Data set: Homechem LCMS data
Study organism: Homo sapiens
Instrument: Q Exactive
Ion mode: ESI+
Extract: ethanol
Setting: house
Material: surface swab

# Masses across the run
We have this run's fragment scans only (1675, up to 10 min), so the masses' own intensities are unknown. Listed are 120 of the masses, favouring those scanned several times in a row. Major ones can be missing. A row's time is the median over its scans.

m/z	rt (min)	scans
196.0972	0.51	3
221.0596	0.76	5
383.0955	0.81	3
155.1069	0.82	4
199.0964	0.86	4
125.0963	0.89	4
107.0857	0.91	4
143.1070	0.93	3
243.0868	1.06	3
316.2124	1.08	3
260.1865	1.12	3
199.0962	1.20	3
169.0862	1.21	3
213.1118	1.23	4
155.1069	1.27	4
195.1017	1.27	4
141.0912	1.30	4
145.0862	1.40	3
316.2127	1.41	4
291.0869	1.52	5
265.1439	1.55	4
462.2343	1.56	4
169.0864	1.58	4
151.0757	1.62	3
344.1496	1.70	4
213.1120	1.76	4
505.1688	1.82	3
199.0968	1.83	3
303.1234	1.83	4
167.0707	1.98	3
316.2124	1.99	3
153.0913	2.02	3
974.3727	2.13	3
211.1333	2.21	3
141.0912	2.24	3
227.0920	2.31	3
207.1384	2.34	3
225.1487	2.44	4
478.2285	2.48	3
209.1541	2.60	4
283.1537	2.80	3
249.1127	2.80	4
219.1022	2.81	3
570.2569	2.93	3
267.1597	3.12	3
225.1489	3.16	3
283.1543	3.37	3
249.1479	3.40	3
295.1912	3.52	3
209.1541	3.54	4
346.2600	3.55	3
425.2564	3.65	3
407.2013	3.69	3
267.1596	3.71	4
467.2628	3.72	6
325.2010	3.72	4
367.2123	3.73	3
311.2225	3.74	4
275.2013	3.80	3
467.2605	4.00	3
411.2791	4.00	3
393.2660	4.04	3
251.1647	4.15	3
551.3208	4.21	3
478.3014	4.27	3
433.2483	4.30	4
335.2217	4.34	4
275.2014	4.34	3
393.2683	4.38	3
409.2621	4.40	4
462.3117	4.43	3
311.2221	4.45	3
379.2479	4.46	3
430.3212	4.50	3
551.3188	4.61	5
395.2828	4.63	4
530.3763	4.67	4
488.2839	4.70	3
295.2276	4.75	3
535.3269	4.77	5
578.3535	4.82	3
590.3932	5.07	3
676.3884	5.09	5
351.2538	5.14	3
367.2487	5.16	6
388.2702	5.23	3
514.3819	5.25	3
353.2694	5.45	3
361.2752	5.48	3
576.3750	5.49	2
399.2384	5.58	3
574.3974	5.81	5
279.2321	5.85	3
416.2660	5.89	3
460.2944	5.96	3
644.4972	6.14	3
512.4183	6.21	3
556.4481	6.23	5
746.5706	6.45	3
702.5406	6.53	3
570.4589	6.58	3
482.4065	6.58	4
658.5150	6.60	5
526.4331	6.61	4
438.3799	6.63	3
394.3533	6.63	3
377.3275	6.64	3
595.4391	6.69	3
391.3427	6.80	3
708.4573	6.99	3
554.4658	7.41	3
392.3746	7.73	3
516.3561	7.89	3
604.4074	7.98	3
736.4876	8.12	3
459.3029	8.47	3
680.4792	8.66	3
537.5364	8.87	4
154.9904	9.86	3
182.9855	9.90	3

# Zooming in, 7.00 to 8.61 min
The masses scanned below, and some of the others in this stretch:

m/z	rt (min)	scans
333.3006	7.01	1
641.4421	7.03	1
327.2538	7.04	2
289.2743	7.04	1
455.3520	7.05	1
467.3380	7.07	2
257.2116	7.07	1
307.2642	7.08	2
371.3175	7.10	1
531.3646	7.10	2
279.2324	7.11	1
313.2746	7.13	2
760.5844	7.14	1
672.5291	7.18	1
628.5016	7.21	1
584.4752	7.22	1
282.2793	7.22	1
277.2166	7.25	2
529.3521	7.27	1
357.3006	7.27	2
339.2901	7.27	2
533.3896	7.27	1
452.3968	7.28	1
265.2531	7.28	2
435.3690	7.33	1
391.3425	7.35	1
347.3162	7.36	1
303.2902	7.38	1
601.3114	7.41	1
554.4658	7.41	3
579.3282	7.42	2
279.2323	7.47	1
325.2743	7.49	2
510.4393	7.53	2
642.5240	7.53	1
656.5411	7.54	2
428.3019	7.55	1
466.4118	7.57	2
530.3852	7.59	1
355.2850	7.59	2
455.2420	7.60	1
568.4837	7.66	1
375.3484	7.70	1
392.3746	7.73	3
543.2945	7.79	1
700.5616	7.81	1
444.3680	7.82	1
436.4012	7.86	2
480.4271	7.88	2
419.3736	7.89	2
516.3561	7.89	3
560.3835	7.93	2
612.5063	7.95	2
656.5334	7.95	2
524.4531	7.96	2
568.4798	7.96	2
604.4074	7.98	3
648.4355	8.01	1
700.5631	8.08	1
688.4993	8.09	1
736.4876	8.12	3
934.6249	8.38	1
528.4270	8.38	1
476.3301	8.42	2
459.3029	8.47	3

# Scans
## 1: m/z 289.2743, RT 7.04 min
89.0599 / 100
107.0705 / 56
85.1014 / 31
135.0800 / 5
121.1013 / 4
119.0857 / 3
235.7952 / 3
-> C17H37O3+; most likely C17H36O3 as [M+H]+. No structure assigned. Confidence 0.97.
Peak formulas, by exact mass:
  85.1014: C6H13+
  107.0705: C4H11O3+ (loss of C13H26)

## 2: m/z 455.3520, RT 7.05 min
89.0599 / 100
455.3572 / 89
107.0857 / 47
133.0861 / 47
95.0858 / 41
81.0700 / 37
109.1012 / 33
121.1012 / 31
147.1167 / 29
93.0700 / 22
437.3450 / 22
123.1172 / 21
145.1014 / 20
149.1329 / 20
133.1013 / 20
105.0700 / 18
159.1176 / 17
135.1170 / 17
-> Formula C30H46O3 ([M+H]+), rings plus double bonds: 8. No structure assigned.
Peak formulas, by exact mass:
  81.0700: C6H9+
  93.0700: C7H9+
  95.0858: C7H11+
  105.0700: C8H9+
  107.0857: C8H11+
  109.1012: C8H13+
  123.1172: C9H15+
  133.1013: C10H13+
  135.1170: C10H15+
  145.1014: C11H13+
  147.1167: C11H15+
  149.1329: C11H17+
  159.1176: C12H15+
  455.3572: C30H47O3+ precursor

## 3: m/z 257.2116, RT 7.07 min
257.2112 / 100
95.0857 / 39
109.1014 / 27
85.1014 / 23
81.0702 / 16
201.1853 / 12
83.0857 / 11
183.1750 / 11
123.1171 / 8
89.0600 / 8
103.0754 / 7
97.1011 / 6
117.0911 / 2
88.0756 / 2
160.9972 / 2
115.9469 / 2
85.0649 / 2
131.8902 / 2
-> The ion is C15H29O3+. Confidence 1.00. Likely class: Glycerolipids.
Peak formulas, by exact mass:
  81.0702: C6H9+ (loss of C9H20O3)
  83.0857: C6H11+ (loss of C9H18O3)
  85.1014: C6H13+ (loss of C9H16O3)
  95.0857: C7H11+ (loss of C8H18O3)
  97.1011: C7H13+ (loss of C8H16O3)
  103.0754: C5H11O2+ (loss of C10H18O)
  109.1014: C8H13+ (loss of C7H16O3)
  117.0911: C6H13O2+ (loss of C9H16O)
  123.1171: C9H15+ (loss of C6H14O3)
  183.1750: C12H23O+ (loss of C3H6O2)
  201.1853: C12H25O2+ (loss of C3H4O)
  257.2112: C15H29O3+ precursor

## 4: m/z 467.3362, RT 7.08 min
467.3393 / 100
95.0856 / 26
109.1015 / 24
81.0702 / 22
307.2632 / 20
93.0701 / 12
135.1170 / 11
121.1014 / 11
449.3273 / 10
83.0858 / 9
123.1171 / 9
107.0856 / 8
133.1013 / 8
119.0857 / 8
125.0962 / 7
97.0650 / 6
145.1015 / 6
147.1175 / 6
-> Precursor ion composition C27H47O6+; no structure assigned.
Peak formulas, by exact mass:
  81.0702: C6H9+
  83.0858: C6H11+
  93.0701: C7H9+
  95.0856: C7H11+
  97.0650: C6H9O+
  107.0856: C8H11+
  109.1015: C8H13+
  119.0857: C9H11+
  123.1171: C9H15+
  133.1013: C10H13+
  135.1170: C10H15+
  145.1015: C11H13+
  147.1175: C11H15+
  307.2632: C20H35O2+ (loss of C7H12O4)
  449.3273: C27H45O5+ (loss of H2O)
  467.3393: C27H47O6+ precursor

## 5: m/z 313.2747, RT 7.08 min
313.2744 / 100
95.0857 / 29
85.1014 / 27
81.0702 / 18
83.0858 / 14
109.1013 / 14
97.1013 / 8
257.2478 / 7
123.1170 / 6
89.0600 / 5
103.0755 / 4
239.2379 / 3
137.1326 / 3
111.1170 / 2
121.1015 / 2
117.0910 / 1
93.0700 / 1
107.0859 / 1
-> The ion is C19H37O3+. Confidence 1.00. Likely class: Glycerolipids.
Peak formulas, by exact mass:
  81.0702: C6H9+
  83.0858: C6H11+
  85.1014: C6H13+
  93.0700: C7H9+
  95.0857: C7H11+
  97.1013: C7H13+
  103.0755: C5H11O2+
  107.0859: C8H11+
  109.1013: C8H13+
  111.1170: C8H15+
  117.0910: C6H13O2+ (loss of C13H24O)
  123.1170: C9H15+ (loss of C10H22O3)
  137.1326: C10H17+ (loss of C9H20O3)
  239.2379: C16H31O+ (loss of C3H6O2)
  257.2478: C16H33O2+ (loss of C3H4O)
  313.2744: C19H37O3+ precursor

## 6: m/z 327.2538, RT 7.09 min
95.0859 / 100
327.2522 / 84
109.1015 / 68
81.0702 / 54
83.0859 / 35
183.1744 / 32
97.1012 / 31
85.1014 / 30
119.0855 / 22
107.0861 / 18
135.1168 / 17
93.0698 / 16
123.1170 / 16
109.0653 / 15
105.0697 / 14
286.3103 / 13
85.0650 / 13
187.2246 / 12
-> The ion is C19H35O4+. Confidence 0.96.
Peak formulas, by exact mass:
  81.0702: C6H9+
  83.0859: C6H11+
  85.0650: C5H9O+
  85.1014: C6H13+
  93.0698: C7H9+
  95.0859: C7H11+
  97.1012: C7H13+
  105.0697: C8H9+
  107.0861: C8H11+
  109.0653: C7H9O+
  109.1015: C8H13+
  119.0855: C9H11+
  123.1170: C9H15+
  135.1168: C10H15+ (loss of C9H20O4)
  183.1744: C12H23O+ (loss of C7H12O3)
  327.2522: C19H35O4+ precursor

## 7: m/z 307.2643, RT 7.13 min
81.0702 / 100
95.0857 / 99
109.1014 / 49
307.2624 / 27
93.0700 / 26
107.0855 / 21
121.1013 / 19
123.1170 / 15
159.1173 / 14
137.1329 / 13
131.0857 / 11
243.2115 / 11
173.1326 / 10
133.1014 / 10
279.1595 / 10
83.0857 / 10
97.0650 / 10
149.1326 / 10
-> The ion is C20H35O2+. Confidence 1.00. Likely class: Fatty Acyls. Possibly formed in the source.
Peak formulas, by exact mass:
  81.0702: C6H9+
  83.0857: C6H11+
  93.0700: C7H9+
  95.0857: C7H11+
  97.0650: C6H9O+
  107.0855: C8H11+
  109.1014: C8H13+ (loss of C12H22O2)
  123.1170: C9H15+ (loss of C11H20O2)
  131.0857: C10H11+
  133.1014: C10H13+ (loss of C10H22O2)
  137.1329: C10H17+ (loss of C10H18O2)
  149.1326: C11H17+ (loss of C9H18O2)
  159.1173: C12H15+
  243.2115: C18H27+
  307.2624: C20H35O2+ precursor

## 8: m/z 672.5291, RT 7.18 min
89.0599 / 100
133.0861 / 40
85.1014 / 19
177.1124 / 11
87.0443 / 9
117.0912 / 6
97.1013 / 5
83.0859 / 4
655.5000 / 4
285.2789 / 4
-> C34H74NO11+; most likely C34H70O11 as [M+NH4]+. No structure assigned. Confidence 0.94.
Peak formulas, by exact mass:
  83.0859: C6H11+
  85.1014: C6H13+
  87.0443: C4H7O2+
  89.0599: C4H9O2+
  97.1013: C7H13+
  117.0912: C6H13O2+
  133.0861: C6H13O3+
  177.1124: C8H17O4+

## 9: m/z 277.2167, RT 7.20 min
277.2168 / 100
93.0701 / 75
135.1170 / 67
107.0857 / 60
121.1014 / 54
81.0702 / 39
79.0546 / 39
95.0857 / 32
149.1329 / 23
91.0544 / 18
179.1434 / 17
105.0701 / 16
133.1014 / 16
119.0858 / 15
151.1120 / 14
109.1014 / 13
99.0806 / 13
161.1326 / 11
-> The ion is C18H29O2+. Confidence 1.00.
Peak formulas, by exact mass:
  79.0546: C6H7+ (loss of C12H22O2)
  81.0702: C6H9+ (loss of C12H20O2)
  91.0544: C7H7+ (loss of C11H22O2)
  93.0701: C7H9+ (loss of C11H20O2)
  95.0857: C7H11+ (loss of C11H18O2)
  99.0806: C6H11O+ (loss of C12H18O)
  105.0701: C8H9+ (loss of C10H20O2)
  107.0857: C8H11+ (loss of C10H18O2)
  109.1014: C8H13+ (loss of C10H16O2)
  119.0858: C9H11+ (loss of C9H18O2)
  133.1014: C10H13+ (loss of C8H16O2)
  135.1170: C10H15+ (loss of C8H14O2)
  149.1329: C11H17+ (loss of C7H12O2)
  151.1120: C10H15O+ (loss of C8H14O)
  161.1326: C12H17+ (loss of C6H12O2)
  179.1434: C12H19O+ (loss of C6H10O)
  277.2168: C18H29O2+ precursor

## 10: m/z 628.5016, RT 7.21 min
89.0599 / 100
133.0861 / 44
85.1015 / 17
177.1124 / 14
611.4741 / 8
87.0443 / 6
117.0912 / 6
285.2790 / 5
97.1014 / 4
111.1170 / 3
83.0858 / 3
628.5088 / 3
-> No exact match. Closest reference: Polidocanol, CCCCCCCCCCCCOCCOCCOCCOCCOCCOCCOCCOCCOCCO ([M+NH4]+ 600.4681), shifted by +28.0313 (+C2H4). So [M+NH4]+ of C32H66O10. Suggests C2H4 more (chain two carbons longer, or two methyls). The formula is firmer than the structure.
Peak formulas, by exact mass:
  83.0858: C6H11+
  85.1015: C6H13+
  87.0443: C4H7O2+
  89.0599: C4H9O2+
  97.1014: C7H13+
  111.1170: C8H15+
  117.0912: C6H13O2+
  133.0861: C6H13O3+
  177.1124: C8H17O4+
  285.2790: C18H37O2+
  611.4741: C32H67O10+ (loss of NH3)

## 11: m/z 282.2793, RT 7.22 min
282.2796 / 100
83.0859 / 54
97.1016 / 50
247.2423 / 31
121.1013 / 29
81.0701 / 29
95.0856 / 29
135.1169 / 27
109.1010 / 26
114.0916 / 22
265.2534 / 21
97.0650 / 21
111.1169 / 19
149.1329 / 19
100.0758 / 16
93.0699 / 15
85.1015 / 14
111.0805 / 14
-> Tentatively the lipid FA 18:1 amide (C18H35NO, [M+H]+). Confidence 0.52.
Peak formulas, by exact mass:
  81.0701: C6H9+
  83.0859: C6H11+ (loss of C12H25NO)
  85.1015: C6H13+ (loss of C12H23NO)
  93.0699: C7H9+
  95.0856: C7H11+ (loss of C11H25NO)
  97.0650: C6H9O+ (loss of C12H27N)
  97.1016: C7H13+ (loss of C11H23NO)
  100.0758: C5H10NO+ (loss of C13H26)
  109.1010: C8H13+ (loss of C10H23NO)
  111.0805: C7H11O+ (loss of C11H25N)
  111.1169: C8H15+ (loss of C10H21NO)
  114.0916: C6H12NO+ (loss of C12H24)
  135.1169: C10H15+
  149.1329: C11H17+
  247.2423: C18H31+ (loss of H2O + NH3)
  265.2534: C18H33O+ (loss of NH3)
  282.2796: C18H36NO+ precursor

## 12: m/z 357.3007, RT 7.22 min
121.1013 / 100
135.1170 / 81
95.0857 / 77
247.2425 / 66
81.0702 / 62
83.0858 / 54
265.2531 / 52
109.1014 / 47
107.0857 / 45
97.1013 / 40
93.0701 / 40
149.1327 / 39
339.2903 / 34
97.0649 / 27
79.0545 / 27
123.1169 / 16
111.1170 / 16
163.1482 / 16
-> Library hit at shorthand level: MG 18:1 | C21H40O4 | [M+H]+. (monoacylglycerol).
Peak formulas, by exact mass:
  79.0545: C6H7+
  81.0702: C6H9+
  83.0858: C6H11+
  93.0701: C7H9+
  95.0857: C7H11+
  97.0649: C6H9O+
  97.1013: C7H13+
  107.0857: C8H11+
  109.1014: C8H13+
  111.1170: C8H15+
  123.1169: C9H15+
  135.1170: C10H15+
  149.1327: C11H17+
  163.1482: C12H19+
  247.2425: C18H31+
  265.2531: C18H33O+ (loss of C3H8O3)
  339.2903: C21H39O3+ (loss of H2O)

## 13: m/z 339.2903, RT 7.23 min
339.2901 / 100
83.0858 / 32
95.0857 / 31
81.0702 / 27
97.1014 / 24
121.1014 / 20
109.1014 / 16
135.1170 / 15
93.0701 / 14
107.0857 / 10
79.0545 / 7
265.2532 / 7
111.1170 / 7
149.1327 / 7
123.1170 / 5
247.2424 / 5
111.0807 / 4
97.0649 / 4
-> Elutes with scan 12, and the two masses fit one molecule, C21H40O4, as [M+H]+ there and [M+H-H2O]+ here. So this ion is probably C21H39O3+.
Peak formulas, by exact mass:
  79.0545: C6H7+
  81.0702: C6H9+
  83.0858: C6H11+
  93.0701: C7H9+
  95.0857: C7H11+
  97.0649: C6H9O+
  97.1014: C7H13+
  107.0857: C8H11+
  109.1014: C8H13+
  111.0807: C7H11O+
  111.1170: C8H15+
  123.1170: C9H15+
  135.1170: C10H15+
  149.1327: C11H17+ (loss of C10H22O3)
  247.2424: C18H31+ (loss of C3H8O3)
  265.2532: C18H33O+ (loss of C3H6O2)
  339.2901: C21H39O3+ precursor

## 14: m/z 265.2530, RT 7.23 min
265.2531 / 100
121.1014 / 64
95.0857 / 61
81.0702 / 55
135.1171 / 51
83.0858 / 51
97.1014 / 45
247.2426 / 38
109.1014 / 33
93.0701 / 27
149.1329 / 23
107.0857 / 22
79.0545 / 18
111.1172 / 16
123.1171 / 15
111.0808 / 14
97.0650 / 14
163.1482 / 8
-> Comes out with scan 11, and the two masses fit one molecule, C18H35NO, as [M+H]+ there and [M+H-NH3]+ here. So this ion is probably C18H33O+.
Peak formulas, by exact mass:
  79.0545: C6H7+ (loss of C12H26O)
  81.0702: C6H9+ (loss of C12H24O)
  83.0858: C6H11+ (loss of C12H22O)
  93.0701: C7H9+ (loss of C11H24O)
  95.0857: C7H11+ (loss of C11H22O)
  97.0650: C6H9O+ (loss of C12H24)
  97.1014: C7H13+ (loss of C11H20O)
  107.0857: C8H11+ (loss of C10H22O)
  109.1014: C8H13+ (loss of C10H20O)
  111.0808: C7H11O+ (loss of C11H22)
  111.1172: C8H15+ (loss of C10H18O)
  123.1171: C9H15+ (loss of C9H18O)
  135.1171: C10H15+ (loss of C8H18O)
  149.1329: C11H17+ (loss of C7H16O)
  163.1482: C12H19+ (loss of C6H14O)
  247.2426: C18H31+ (loss of H2O)
  265.2531: C18H33O+ precursor

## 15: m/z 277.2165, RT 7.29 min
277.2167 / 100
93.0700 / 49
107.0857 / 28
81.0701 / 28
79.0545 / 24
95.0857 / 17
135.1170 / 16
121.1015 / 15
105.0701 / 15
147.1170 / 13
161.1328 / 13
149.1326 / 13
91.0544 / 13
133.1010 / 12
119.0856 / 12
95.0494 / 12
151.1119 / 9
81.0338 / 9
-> The ion is C18H29O2+. Confidence 1.00.
Peak formulas, by exact mass:
  79.0545: C6H7+ (loss of C12H22O2)
  81.0338: C5H5O+ (loss of C13H24O)
  81.0701: C6H9+ (loss of C12H20O2)
  91.0544: C7H7+ (loss of C11H22O2)
  93.0700: C7H9+ (loss of C11H20O2)
  95.0494: C6H7O+ (loss of C12H22O)
  95.0857: C7H11+ (loss of C11H18O2)
  105.0701: C8H9+ (loss of C10H20O2)
  107.0857: C8H11+ (loss of C10H18O2)
  119.0856: C9H11+ (loss of C9H18O2)
  133.1010: C10H13+ (loss of C8H16O2)
  135.1170: C10H15+ (loss of C8H14O2)
  147.1170: C11H15+ (loss of C7H14O2)
  149.1326: C11H17+ (loss of C7H12O2)
  151.1119: C10H15O+ (loss of C8H14O)
  161.1328: C12H17+ (loss of C6H12O2)
  277.2167: C18H29O2+ precursor

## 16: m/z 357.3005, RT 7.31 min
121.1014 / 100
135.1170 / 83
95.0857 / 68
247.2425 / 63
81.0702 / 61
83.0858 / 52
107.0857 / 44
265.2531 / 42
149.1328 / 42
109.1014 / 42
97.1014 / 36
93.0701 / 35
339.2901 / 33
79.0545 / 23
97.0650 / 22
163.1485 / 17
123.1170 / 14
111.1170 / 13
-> C21H40O4, seen as [M+H]+: MG 18:1. Class: monoacylglycerol.
Peak formulas, by exact mass:
  79.0545: C6H7+
  81.0702: C6H9+
  83.0858: C6H11+
  93.0701: C7H9+
  95.0857: C7H11+
  97.0650: C6H9O+
  97.1014: C7H13+
  107.0857: C8H11+
  109.1014: C8H13+
  111.1170: C8H15+
  123.1170: C9H15+
  135.1170: C10H15+
  149.1328: C11H17+
  163.1485: C12H19+
  247.2425: C18H31+
  265.2531: C18H33O+ (loss of C3H8O3)
  339.2901: C21H39O3+ (loss of H2O)

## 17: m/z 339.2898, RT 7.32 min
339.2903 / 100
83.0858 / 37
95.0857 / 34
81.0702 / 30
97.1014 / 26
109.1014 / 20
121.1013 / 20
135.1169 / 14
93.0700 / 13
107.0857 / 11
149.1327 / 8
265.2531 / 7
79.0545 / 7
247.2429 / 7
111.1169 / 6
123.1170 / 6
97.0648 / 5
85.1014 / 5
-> Appears at about the same time as scan 12, and together they fit one molecule, C21H40O4, as [M+H]+ there and [M+H-H2O]+ here. The ion is then C21H39O3+.
Peak formulas, by exact mass:
  79.0545: C6H7+
  81.0702: C6H9+
  83.0858: C6H11+
  85.1014: C6H13+
  93.0700: C7H9+
  95.0857: C7H11+
  97.0648: C6H9O+
  97.1014: C7H13+
  107.0857: C8H11+
  109.1014: C8H13+
  111.1169: C8H15+
  123.1170: C9H15+
  135.1169: C10H15+
  149.1327: C11H17+ (loss of C10H22O3)
  247.2429: C18H31+ (loss of C3H8O3)
  265.2531: C18H33O+ (loss of C3H6O2)
  339.2903: C21H39O3+ precursor

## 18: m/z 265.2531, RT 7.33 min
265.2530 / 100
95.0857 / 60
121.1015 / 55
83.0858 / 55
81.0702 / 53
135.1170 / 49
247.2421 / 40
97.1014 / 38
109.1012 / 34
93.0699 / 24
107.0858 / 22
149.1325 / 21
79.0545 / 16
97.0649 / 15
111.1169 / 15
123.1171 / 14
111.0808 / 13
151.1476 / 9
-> Elutes with scan 11, and the two masses fit one molecule, C18H35NO, as [M+H]+ there and [M+H-NH3]+ here. The ion is then C18H33O+.
Peak formulas, by exact mass:
  79.0545: C6H7+ (loss of C12H26O)
  81.0702: C6H9+ (loss of C12H24O)
  83.0858: C6H11+ (loss of C12H22O)
  93.0699: C7H9+ (loss of C11H24O)
  95.0857: C7H11+ (loss of C11H22O)
  97.0649: C6H9O+ (loss of C12H24)
  97.1014: C7H13+ (loss of C11H20O)
  107.0858: C8H11+ (loss of C10H22O)
  109.1012: C8H13+ (loss of C10H20O)
  111.0808: C7H11O+ (loss of C11H22)
  111.1169: C8H15+ (loss of C10H18O)
  123.1171: C9H15+ (loss of C9H18O)
  135.1170: C10H15+ (loss of C8H18O)
  149.1325: C11H17+ (loss of C7H16O)
  151.1476: C11H19+ (loss of C7H14O)
  247.2421: C18H31+ (loss of H2O)
  265.2530: C18H33O+ precursor

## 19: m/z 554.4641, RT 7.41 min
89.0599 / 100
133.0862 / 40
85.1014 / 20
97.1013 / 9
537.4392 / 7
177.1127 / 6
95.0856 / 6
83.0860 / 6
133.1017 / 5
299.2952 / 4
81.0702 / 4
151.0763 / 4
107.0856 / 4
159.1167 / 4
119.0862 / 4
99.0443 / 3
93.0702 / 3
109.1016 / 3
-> C29H64NO8+; most likely C29H60O8 as [M+NH4]+. No structure assigned. Confidence 0.95.
Peak formulas, by exact mass:
  81.0702: C6H9+
  83.0860: C6H11+
  85.1014: C6H13+
  95.0856: C7H11+
  97.1013: C7H13+
  107.0856: C8H11+
  133.1017: C10H13+
  151.0763: C9H11O2+
  299.2952: C19H39O2+
  537.4392: C29H61O8+ (loss of NH3)
Structure candidates for C29H60O8 [M+NH4]+, most likely first:
  CCCCCCCCCCCCCCCOCCOCCOCCOCCOCCOCCOCCO (0.48)
  not listed (0.52)

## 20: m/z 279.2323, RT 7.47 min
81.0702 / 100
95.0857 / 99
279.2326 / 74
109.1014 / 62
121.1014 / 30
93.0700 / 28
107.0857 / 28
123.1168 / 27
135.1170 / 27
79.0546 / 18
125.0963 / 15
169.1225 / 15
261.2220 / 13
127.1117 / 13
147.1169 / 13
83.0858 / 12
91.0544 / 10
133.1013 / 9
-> The ion is C18H31O2+. Confidence 1.00. Likely class: Fatty Acyls.
Peak formulas, by exact mass:
  79.0546: C6H7+
  81.0702: C6H9+ (loss of C12H22O2)
  83.0858: C6H11+ (loss of C12H20O2)
  91.0544: C7H7+ (loss of C11H24O2)
  93.0700: C7H9+ (loss of C11H22O2)
  95.0857: C7H11+ (loss of C11H20O2)
  107.0857: C8H11+ (loss of C10H20O2)
  109.1014: C8H13+ (loss of C10H18O2)
  123.1168: C9H15+ (loss of C9H16O2)
  127.1117: C8H15O+ (loss of C10H16O)
  133.1013: C10H13+ (loss of C8H18O2)
  135.1170: C10H15+ (loss of C8H16O2)
  147.1169: C11H15+ (loss of C7H16O2)
  169.1225: C10H17O2+ (loss of C8H14)
  261.2220: C18H29O+ (loss of H2O)
  279.2326: C18H31O2+ precursor

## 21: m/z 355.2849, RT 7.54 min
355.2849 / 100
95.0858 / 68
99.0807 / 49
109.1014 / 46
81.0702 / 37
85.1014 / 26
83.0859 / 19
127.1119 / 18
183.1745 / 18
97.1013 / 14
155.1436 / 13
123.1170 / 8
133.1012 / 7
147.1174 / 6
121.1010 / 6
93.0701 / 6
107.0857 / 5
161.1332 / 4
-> C21H39O4+; most likely C21H38O4 as [M+H]+. No structure assigned. Confidence 0.85.
Peak formulas, by exact mass:
  81.0702: C6H9+
  83.0859: C6H11+
  85.1014: C6H13+
  93.0701: C7H9+
  95.0858: C7H11+
  97.1013: C7H13+
  99.0807: C6H11O+
  107.0857: C8H11+
  109.1014: C8H13+
  123.1170: C9H15+
  127.1119: C8H15O+
  133.1012: C10H13+
  147.1174: C11H15+
  155.1436: C10H19O+
  161.1332: C12H17+
  183.1745: C12H23O+ (loss of C9H16O3)
  355.2849: C21H39O4+ precursor

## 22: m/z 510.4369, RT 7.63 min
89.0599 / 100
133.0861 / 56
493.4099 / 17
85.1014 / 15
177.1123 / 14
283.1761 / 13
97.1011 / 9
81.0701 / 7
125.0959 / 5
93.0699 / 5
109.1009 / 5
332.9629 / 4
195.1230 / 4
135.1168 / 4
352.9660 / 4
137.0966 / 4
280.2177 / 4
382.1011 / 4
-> C27H60NO7+; most likely C27H56O7 as [M+NH4]+. No structure assigned. Confidence 0.95. Likely class: Organooxygen compounds.
Peak formulas, by exact mass:
  81.0701: C6H9+
  85.1014: C6H13+
  93.0699: C7H9+
  97.1011: C7H13+
  109.1009: C8H13+
  135.1168: C10H15+
  137.0966: C9H13O+
  195.1230: C8H19O5+
  283.1761: C12H27O7+
  493.4099: C27H57O7+ (loss of NH3)
Structure candidates for C27H56O7 [M+NH4]+, most likely first:
  CCCCCCCCCCCCCCCOCCOCCOCCOCCOCCOCCO (0.50)
  not listed (0.50)

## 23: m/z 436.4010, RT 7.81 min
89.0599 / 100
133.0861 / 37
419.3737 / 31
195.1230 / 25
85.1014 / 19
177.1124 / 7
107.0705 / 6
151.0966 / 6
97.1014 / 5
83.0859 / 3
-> [M+NH4]+ of C24H50O5; probably 2-[2-[2-(2-hexadecoxyethoxy)ethoxy]ethoxy]ethanol, CCCCCCCCCCCCCCCCOCCOCCOCCOCCO or a near isomer. Confidence 0.73. Likely class: Organooxygen compounds.
Peak formulas, by exact mass:
  85.1014: C6H13+
  97.1014: C7H13+
  107.0705: C4H11O3+
  151.0966: C6H15O4+
  195.1230: C8H19O5+
  419.3737: C24H51O5+ (loss of NH3)

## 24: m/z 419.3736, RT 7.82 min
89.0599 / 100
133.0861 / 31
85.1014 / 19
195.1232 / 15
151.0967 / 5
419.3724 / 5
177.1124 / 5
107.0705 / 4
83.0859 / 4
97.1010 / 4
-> Appears at about the same time as scan 23, and the two masses fit one molecule, C24H50O5, as [M+NH4]+ there and [M+H]+ here. The ion is then C24H51O5+.
Peak formulas, by exact mass:
  85.1014: C6H13+
  107.0705: C4H11O3+
  151.0967: C6H15O4+
  195.1232: C8H19O5+
  419.3724: C24H51O5+ precursor

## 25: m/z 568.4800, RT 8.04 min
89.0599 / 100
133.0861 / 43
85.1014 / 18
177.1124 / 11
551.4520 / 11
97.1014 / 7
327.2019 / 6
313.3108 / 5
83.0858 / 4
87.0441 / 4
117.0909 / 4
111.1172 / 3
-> The ion is C30H66NO8+. Confidence 1.00. Likely class: Organooxygen compounds.
Peak formulas, by exact mass:
  83.0858: C6H11+
  85.1014: C6H13+
  87.0441: C4H7O2+
  97.1014: C7H13+
  327.2019: C14H31O8+
  551.4520: C30H63O8+ (loss of NH3)

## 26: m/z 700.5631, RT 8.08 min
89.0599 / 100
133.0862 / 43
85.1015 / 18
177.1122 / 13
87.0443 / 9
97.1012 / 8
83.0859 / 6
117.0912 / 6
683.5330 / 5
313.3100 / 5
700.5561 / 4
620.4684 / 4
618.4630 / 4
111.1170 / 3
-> C36H78NO11+; most likely C36H74O11 as [M+NH4]+. No structure assigned. Confidence 0.96. Likely class: Organooxygen compounds.
Peak formulas, by exact mass:
  83.0859: C6H11+
  85.1015: C6H13+
  87.0443: C4H7O2+
  89.0599: C4H9O2+
  97.1012: C7H13+
  117.0912: C6H13O2+
  133.0862: C6H13O3+
  177.1122: C8H17O4+
  313.3100: C20H41O2+
  683.5330: C36H75O11+ (loss of NH3)
  700.5561: C36H78NO11+ precursor
Structure candidates for C36H74O11 [M+NH4]+, most likely first:
  CCCCCCCCCCCCCCCCOCCOCCOCCOCCOCCOCCOCCOCCOCCOCCO (0.50)
  not listed (0.50)

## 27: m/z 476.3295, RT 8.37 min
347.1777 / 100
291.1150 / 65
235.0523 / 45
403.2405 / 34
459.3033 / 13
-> Tentatively bis(2,4-ditert-butylphenyl) hydrogen phosphite, CC(C)(C)c1ccc(OP(O)Oc2ccc(C(C)(C)C)cc2C(C)(C)C)c(C(C)(C)C)c1 (C28H43O3P, [M+NH4]+). Confidence 0.57.
Peak formulas, by exact mass:
  235.0523: C12H12O3P+
  291.1150: C16H20O3P+ (loss of C12H27N)
  347.1777: C20H28O3P+ (loss of C8H19N)
  403.2405: C24H36O3P+ (loss of C4H11N)
  459.3033: C28H44O3P+ (loss of NH3)
Structure candidates for C28H43O3P [M+NH4]+, most likely first:
  bis(2,4-ditert-butylphenyl) hydrogen phosphite, CC(C)(C)c1ccc(OP(O)Oc2ccc(C(C)(C)C)cc2C(C)(C)C)c(C(C)(C)C)c1 (0.57)
  not listed (0.43)

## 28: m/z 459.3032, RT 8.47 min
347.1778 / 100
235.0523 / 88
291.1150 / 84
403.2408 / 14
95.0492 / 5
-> Comes out with scan 27, and the two masses fit one molecule, C28H43O3P, as [M+NH4]+ there and [M+H]+ here. The ion is then C28H44O3P+.
Peak formulas, by exact mass:
  235.0523: C12H12O3P+
  291.1150: C16H20O3P+ (loss of C12H24)
  347.1778: C20H28O3P+ (loss of C8H16)
  403.2408: C24H36O3P+ (loss of C4H8)
Structure candidates for C28H43O3P [M+H]+, most likely first:
  bis(2,4-ditert-butylphenyl) hydrogen phosphite, CC(C)(C)c1ccc(OP(O)Oc2ccc(C(C)(C)C)cc2C(C)(C)C)c(C(C)(C)C)c1 (0.49)
  bis(3,5-ditert-butylphenyl) hydrogen phosphite, CC(C)(C)c1cc(OP(O)Oc2cc(C(C)(C)C)cc(C(C)(C)C)c2)cc(C(C)(C)C)c1 (0.03)
  bis(3,4-ditert-butylphenyl) hydrogen phosphite, CC(C)(C)c1ccc(OP(O)Oc2ccc(C(C)(C)C)c(C(C)(C)C)c2)cc1C(C)(C)C (0.03)
  not listed (0.45)

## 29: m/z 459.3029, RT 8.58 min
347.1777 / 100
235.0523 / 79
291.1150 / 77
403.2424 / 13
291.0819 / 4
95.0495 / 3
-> This mass peaks at the same time as that of scan 27, and together they fit one molecule, C28H43O3P, as [M+NH4]+ there and [M+H]+ here. So this ion is probably C28H44O3P+.
Peak formulas, by exact mass:
  235.0523: C12H12O3P+
  291.1150: C16H20O3P+ (loss of C12H24)
  347.1777: C20H28O3P+ (loss of C8H16)
  403.2424: C24H36O3P+ (loss of C4H8)
Structure candidates for C28H43O3P [M+H]+, most likely first:
  bis(2,4-ditert-butylphenyl) hydrogen phosphite, CC(C)(C)c1ccc(OP(O)Oc2ccc(C(C)(C)C)cc2C(C)(C)C)c(C(C)(C)C)c1 (0.49)
  bis(3,5-ditert-butylphenyl) hydrogen phosphite, CC(C)(C)c1cc(OP(O)Oc2cc(C(C)(C)C)cc(C(C)(C)C)c2)cc(C(C)(C)C)c1 (0.03)
  bis(3,4-ditert-butylphenyl) hydrogen phosphite, CC(C)(C)c1ccc(OP(O)Oc2ccc(C(C)(C)C)c(C(C)(C)C)c2)cc1C(C)(C)C (0.03)
  not listed (0.45)

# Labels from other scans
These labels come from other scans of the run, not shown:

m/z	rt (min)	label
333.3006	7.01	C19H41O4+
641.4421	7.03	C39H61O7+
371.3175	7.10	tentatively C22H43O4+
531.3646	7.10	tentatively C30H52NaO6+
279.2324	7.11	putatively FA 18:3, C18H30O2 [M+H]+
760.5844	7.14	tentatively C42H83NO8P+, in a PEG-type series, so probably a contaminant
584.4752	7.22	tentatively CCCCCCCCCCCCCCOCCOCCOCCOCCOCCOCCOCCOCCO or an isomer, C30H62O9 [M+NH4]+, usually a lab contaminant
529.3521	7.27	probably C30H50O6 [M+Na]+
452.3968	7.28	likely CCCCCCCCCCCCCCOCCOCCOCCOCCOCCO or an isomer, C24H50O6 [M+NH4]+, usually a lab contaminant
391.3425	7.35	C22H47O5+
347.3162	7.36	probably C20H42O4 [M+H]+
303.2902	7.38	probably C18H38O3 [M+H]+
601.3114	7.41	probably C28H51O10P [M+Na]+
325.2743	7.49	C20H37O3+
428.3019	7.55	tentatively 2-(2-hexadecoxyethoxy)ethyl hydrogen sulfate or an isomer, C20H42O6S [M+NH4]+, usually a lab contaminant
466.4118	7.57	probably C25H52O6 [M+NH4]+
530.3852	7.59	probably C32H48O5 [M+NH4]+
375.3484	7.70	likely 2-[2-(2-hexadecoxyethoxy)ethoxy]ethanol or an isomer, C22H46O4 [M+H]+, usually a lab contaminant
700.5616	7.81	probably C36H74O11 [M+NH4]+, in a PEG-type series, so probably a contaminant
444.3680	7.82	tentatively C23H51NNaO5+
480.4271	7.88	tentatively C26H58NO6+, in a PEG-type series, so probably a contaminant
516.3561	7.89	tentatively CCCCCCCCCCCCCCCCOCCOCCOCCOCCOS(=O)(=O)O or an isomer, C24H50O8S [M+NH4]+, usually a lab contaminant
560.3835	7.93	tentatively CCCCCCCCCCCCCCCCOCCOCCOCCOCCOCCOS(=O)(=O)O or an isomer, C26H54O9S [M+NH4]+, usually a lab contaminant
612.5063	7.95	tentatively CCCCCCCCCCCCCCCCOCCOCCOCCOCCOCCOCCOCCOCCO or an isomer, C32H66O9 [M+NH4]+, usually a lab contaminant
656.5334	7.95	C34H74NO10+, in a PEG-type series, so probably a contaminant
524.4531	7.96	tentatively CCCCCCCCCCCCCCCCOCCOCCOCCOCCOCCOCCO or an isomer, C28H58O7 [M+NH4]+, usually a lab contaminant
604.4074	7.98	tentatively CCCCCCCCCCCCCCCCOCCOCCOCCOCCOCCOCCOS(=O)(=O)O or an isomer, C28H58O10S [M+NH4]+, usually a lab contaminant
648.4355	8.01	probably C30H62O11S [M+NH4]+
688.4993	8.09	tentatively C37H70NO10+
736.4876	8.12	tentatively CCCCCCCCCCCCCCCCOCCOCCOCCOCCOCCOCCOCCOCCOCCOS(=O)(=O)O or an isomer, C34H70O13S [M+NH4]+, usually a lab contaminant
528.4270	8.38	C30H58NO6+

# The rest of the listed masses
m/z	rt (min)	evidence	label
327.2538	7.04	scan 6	C19H35O4+
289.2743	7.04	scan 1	probably C17H36O3 [M+H]+
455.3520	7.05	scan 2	probably C30H46O3 [M+H]+
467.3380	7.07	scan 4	C27H47O6+
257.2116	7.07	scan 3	C15H29O3+
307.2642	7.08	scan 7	C20H35O2+
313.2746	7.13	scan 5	C19H37O3+
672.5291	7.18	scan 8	probably C34H70O11 [M+NH4]+, in a PEG-type series, so probably a contaminant
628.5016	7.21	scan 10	probably C32H66O10 [M+NH4]+, in a PEG-type series, so probably a contaminant
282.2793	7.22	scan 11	tentatively FA 18:1 amide, C18H35NO [M+H]+, usually a lab contaminant
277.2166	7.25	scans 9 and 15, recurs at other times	C18H29O2+ (perhaps background, or a peak's tail)
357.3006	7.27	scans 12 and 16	putatively MG 18:1, C21H40O4 [M+H]+
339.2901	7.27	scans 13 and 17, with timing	probably [M+H-H2O]+ of the molecule that gives 357.3006 (putatively MG 18:1)
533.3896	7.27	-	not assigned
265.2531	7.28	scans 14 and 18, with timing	probably [M+H-NH3]+ of the molecule that gives 282.2793 (tentatively FA 18:1 amide), usually a lab contaminant
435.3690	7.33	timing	probably [M+H]+ of the molecule that gives 452.3968 (likely CCCCCCCCCCCCCCOCCOCCOCCOCCOCCO or an isomer), usually a lab contaminant
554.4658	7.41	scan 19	probably C29H60O8 [M+NH4]+
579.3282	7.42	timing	probably [M+H]+ of the molecule that gives 601.3114 (C28H51O10P)
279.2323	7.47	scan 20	C18H31O2+
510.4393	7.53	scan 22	probably C27H56O7 [M+NH4]+
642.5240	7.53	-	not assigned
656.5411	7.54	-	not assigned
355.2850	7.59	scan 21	probably C21H38O4 [M+H]+
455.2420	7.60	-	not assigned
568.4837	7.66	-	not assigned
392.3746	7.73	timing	probably [M+NH4]+ of the molecule that gives 375.3484 (likely 2-[2-(2-hexadecoxyethoxy)ethoxy]ethanol or an isomer), usually a lab contaminant
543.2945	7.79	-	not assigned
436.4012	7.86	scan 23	likely 2-[2-[2-(2-hexadecoxyethoxy)ethoxy]ethoxy]ethanol or an isomer, C24H50O5 [M+NH4]+, usually a lab contaminant
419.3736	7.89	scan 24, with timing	probably [M+H]+ of the molecule that gives 436.4012 (C24H50O5), usually a lab contaminant
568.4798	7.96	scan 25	C30H66NO8+, in a PEG-type series, so probably a contaminant
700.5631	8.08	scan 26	probably C36H74O11 [M+NH4]+, in a PEG-type series, so probably a contaminant
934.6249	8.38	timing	probably [2M+NH4]+ of the molecule that gives 476.3301 (C28H43O3P), usually a lab contaminant
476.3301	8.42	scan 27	tentatively bis(2,4-ditert-butylphenyl) hydrogen phosphite, C28H43O3P [M+NH4]+, usually a lab contaminant
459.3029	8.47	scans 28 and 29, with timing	probably [M+H]+ of the molecule that gives 476.3301 (C28H43O3P), usually a lab contaminant

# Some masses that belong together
- At 7.22 min, 2 masses probably come from one molecule, tentatively FA 18:1 amide (C18H35NO), usually a lab contaminant: 282.2793 [M+H]+ and 265.2531 [M+H-NH3]+.
- At 7.27 min, 2 masses probably come from one molecule, putatively MG 18:1 (C21H40O4): 357.3006 [M+H]+ and 339.2901 [M+H-H2O]+.
- At 7.28 min, 2 masses probably come from one molecule, likely CCCCCCCCCCCCCCOCCOCCOCCOCCOCCO or an isomer (C24H50O6), usually a lab contaminant: 452.3968 [M+NH4]+ and 435.3690 [M+H]+.
- At 7.41 min, 2 masses probably come from one molecule, C28H51O10P: 601.3114 [M+Na]+ and 579.3282 [M+H]+.
- At 7.70 min, 2 masses probably come from one molecule, likely 2-[2-(2-hexadecoxyethoxy)ethoxy]ethanol or an isomer (C22H46O4), usually a lab contaminant: 375.3484 [M+H]+ and 392.3746 [M+NH4]+.
- At 7.86 min, 2 masses probably come from one molecule, likely 2-[2-[2-(2-hexadecoxyethoxy)ethoxy]ethoxy]ethanol or an isomer (C24H50O5), usually a lab contaminant: 436.4012 [M+NH4]+ and 419.3736 [M+H]+.
- At 8.42 min, 3 masses probably come from one molecule, tentatively bis(2,4-ditert-butylphenyl) hydrogen phosphite (C28H43O3P), usually a lab contaminant: 476.3301 [M+NH4]+, 459.3029 [M+H]+ and 934.6249 [2M+NH4]+.